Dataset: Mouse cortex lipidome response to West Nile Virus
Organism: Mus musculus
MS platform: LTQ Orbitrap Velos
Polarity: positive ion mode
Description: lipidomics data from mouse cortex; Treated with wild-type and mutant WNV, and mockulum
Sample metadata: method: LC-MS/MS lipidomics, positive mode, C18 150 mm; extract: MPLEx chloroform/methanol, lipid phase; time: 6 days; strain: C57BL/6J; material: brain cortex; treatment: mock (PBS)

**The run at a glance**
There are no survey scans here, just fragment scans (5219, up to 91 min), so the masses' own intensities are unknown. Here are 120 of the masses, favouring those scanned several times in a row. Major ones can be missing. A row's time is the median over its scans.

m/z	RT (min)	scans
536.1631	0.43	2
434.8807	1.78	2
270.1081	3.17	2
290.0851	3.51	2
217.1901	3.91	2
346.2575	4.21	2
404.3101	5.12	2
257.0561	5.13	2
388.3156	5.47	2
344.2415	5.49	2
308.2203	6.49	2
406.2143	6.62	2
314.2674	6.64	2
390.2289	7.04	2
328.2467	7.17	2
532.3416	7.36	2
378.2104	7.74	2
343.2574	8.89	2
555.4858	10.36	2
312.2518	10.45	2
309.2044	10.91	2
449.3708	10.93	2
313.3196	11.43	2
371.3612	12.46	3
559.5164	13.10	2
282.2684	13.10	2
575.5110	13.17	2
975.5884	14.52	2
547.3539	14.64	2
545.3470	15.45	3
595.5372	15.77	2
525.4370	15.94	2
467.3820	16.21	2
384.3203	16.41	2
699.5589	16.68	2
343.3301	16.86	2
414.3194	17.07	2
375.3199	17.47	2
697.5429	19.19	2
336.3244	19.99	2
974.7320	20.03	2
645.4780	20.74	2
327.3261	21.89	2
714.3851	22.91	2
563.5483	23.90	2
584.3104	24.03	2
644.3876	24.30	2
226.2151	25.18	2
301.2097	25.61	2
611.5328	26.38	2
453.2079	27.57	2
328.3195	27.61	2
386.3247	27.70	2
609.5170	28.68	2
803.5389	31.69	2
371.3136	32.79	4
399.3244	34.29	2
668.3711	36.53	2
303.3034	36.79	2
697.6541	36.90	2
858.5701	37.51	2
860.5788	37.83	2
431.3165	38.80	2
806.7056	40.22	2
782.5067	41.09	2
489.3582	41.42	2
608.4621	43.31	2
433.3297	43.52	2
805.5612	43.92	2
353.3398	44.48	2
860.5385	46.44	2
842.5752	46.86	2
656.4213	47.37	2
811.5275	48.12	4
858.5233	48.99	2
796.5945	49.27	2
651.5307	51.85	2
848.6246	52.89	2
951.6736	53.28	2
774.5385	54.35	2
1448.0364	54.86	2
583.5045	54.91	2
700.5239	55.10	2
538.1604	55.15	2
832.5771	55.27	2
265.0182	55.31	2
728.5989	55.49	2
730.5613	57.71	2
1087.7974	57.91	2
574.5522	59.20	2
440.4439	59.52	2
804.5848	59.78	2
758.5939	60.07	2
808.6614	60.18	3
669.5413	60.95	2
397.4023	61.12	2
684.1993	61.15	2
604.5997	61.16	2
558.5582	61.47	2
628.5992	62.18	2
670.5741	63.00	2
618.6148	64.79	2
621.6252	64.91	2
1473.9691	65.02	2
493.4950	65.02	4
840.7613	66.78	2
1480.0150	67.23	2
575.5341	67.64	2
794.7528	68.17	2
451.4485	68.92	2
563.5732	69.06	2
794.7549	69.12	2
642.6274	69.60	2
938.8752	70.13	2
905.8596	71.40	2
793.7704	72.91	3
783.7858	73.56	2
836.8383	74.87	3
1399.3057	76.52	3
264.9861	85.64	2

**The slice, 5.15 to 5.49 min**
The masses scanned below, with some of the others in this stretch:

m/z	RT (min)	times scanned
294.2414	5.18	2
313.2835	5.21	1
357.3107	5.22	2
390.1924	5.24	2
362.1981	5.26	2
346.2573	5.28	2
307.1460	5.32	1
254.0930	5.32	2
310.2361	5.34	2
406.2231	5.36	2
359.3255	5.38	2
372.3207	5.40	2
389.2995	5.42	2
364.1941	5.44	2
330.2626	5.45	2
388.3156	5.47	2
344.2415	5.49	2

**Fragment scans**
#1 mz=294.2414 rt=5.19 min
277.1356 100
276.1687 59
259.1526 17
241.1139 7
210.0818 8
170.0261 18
Ion formula C18H32NO2+; adduct and structure open. This scan alone may not settle the call. Some main peaks are unassigned, so the spectrum may be mixed.

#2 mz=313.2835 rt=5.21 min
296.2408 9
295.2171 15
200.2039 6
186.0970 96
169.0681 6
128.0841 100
Ion formula C18H37N2O2+; adduct and structure open. This scan alone may not settle the call. Some main peaks are unassigned, so the spectrum may be mixed.

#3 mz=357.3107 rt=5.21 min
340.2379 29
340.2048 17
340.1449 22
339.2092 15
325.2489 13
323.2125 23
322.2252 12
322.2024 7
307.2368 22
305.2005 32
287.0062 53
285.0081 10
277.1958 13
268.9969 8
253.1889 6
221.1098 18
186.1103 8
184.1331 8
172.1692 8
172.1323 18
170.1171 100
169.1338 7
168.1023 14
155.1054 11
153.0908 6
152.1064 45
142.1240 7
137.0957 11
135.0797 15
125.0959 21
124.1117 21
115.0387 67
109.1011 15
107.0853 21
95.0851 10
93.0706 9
Low-mass fragments fit 172.1692 C10H22NO+, 170.1171 C9H16NO2+, 169.1338 C9H17N2O+, 137.0957 C9H13O+, 125.0959 C8H13O+, 124.1117 C8H14N+, 115.0387 C5H7O3+, 109.1011 C8H13+, 107.0853 C8H11+, 95.0851 C7H11+.

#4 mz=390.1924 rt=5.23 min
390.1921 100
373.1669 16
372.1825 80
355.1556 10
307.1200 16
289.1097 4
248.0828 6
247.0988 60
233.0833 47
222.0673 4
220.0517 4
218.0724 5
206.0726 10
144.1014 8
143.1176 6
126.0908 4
Ion C21H29ClN3O2+, likely [M+H]+ of C21H28ClN3O2; structure open.
Annotated peaks: 126.0908: C7H12NO+; 143.1176: C7H15N2O+; 144.1014: C7H14NO2+; 206.0726: C12H13ClN+; 218.0724: C13H13ClN+; 220.0517: C12H11ClNO+; 222.0673: C12H13ClNO+; 233.0833: C13H14ClN2+; 247.0988: C14H16ClN2+; 248.0828: C14H15ClNO+; 289.1097: C16H18ClN2O+; 307.1200: C16H20ClN2O2+ (C5H9N lost); 355.1556: C21H24ClN2O+ (H2O + NH3 lost); 372.1825: C21H27ClN3O+ (H2O lost); 373.1669: C21H26ClN2O2+ (NH3 lost); 390.1921: precursor

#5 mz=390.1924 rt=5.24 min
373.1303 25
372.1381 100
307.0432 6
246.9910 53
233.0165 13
Ion formula C21H29ClN3O2+; adduct and structure open. This scan alone may not settle the call. Some main peaks are unassigned, so the spectrum may be mixed.

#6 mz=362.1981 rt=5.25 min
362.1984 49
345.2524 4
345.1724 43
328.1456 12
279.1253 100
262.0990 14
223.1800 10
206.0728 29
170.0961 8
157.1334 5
Candidate ion formulas, none certain: C20H29ClN3O+, score 0.54. Top candidate: [M+H]+ of C20H28ClN3O. Assuming C20H29ClN3O+: assigned ions: 345.1724 C20H26ClN2O+, 279.1253 C15H20ClN2O+, 262.0990 C15H17ClNO+, 223.1800 C13H23N2O+, 206.0728 C12H13ClN+, 170.0961 C12H12N+, 157.1334 C8H17N2O+. Mass differences fit NH3 to 345.1724.

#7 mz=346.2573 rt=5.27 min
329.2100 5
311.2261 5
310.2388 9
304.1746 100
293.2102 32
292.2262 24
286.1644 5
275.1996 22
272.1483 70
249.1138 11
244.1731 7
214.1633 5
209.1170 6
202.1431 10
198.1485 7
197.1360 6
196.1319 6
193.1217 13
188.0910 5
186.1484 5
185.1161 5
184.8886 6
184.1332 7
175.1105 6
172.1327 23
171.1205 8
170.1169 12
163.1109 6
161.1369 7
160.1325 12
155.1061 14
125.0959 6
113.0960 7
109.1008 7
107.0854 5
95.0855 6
Tentative composition C18H36NO5+. This ion alone may not settle the call.

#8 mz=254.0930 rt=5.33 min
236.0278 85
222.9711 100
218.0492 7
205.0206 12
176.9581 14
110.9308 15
Ion formula C13H17ClNO2+; adduct and structure open. This scan alone may not settle the call. Some main peaks are unassigned, so the spectrum may be mixed.

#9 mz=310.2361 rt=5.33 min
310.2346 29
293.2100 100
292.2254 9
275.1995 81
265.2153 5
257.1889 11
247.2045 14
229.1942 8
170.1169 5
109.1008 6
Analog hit: 5-(1,2,4a,5-tetramethyl-7-oxo-3,4,8,8a-tetrahydro-2H-naphthalen-1-yl)-3-methylpentanoic acid | CC1=CC(=O)CC2C1(C)CCC(C)C2(C)CCC(C)CC(=O)O | [M+NH4]+ | delta -28.0313 | -C2H4. So [M+NH4]+ of C18H28O3. The scaffold is a hypothesis.
Annotated peaks: 109.1008: C8H13+; 229.1942: C17H25+; 247.2045: C17H27O+ (CH5NO2 lost); 257.1889: C18H25O+ (2 H2O + NH3 lost); 275.1995: C18H27O2+ (H2O + NH3 lost); 293.2100: C18H29O3+ (NH3 lost); 310.2346: precursor

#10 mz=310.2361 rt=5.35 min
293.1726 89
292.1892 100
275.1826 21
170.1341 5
Ion formula C18H32NO3+; adduct and structure open. This scan alone may not settle the call. Some main peaks are unassigned, so the spectrum may be mixed.

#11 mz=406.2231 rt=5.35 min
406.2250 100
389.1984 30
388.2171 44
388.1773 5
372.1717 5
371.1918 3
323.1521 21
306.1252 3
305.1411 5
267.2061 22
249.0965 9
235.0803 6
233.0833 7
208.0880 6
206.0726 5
Ion C22H33ClN3O2+, likely [M+H]+ of C22H32ClN3O2; structure open.
Annotated peaks: 206.0726: C12H13ClN+; 208.0880: C12H15ClN+; 233.0833: C13H14ClN2+; 267.2061: C15H27N2O2+; 305.1411: C17H22ClN2O+; 306.1252: C17H21ClNO2+; 323.1521: C17H24ClN2O2+ (C5H9N lost); 389.1984: C22H30ClN2O2+ (NH3 lost); 406.2250: precursor

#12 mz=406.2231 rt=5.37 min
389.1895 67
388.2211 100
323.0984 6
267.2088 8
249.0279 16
Ion formula C22H33ClN3O2+; adduct and structure open. This scan alone may not settle the call. Some main peaks are unassigned, so the spectrum may be mixed.

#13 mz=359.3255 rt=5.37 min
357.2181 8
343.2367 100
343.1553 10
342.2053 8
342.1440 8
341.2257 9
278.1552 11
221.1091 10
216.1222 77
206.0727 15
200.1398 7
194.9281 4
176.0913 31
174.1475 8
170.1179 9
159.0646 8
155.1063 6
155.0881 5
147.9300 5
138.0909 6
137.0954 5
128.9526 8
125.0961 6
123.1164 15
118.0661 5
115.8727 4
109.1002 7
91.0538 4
Low-mass fragments fit 155.1063 C9H15O2+, 138.0909 C8H12NO+, 125.0961 C8H13O+, 123.1164 C9H15+, 109.1002 C8H13+.

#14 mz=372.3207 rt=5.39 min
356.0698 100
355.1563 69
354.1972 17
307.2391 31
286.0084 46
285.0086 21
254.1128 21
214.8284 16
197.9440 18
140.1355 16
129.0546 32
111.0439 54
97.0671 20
Low-mass fragments fit 129.0546 C6H9O3+, 111.0439 C6H7O2+.

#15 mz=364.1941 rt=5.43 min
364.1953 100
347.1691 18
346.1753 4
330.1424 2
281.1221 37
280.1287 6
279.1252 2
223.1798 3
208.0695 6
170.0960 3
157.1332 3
Candidate ion formulas, none certain: C15H27N5NaO4+, score 0.48. Mass differences fit NH3 to 347.1691. Low-mass fragments fit 170.0960 C12H12N+, 157.1332 C8H17N2O+.

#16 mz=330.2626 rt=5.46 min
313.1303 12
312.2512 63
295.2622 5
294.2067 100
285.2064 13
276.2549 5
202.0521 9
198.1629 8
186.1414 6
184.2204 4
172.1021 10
Ion formula C18H36NO4+; adduct and structure open. Some main peaks are unassigned, so the spectrum may be mixed.

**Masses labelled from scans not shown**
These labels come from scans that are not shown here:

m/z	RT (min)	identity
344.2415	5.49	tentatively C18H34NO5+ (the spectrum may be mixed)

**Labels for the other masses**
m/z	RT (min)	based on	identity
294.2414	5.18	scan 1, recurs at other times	probably C18H32NO2+ (the spectrum may be mixed) (perhaps background, or a peak's tail)
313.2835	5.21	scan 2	probably C18H37N2O2+ (the spectrum may be mixed)
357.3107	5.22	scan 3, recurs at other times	no label (perhaps background, or a peak's tail)
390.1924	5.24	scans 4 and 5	probably C21H28ClN3O2 [M+H]+
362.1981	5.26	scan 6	no label
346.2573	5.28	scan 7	tentatively C18H36NO5+
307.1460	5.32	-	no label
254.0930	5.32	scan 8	probably C13H17ClNO2+ (the spectrum may be mixed)
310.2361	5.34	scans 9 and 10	probably C18H28O3 [M+NH4]+
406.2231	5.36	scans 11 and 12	probably C22H32ClN3O2 [M+H]+
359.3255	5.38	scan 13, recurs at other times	no label (perhaps background, or a peak's tail)
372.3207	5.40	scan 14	no label
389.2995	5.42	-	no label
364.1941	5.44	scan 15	no label
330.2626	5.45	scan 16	probably C18H36NO4+ (the spectrum may be mixed)
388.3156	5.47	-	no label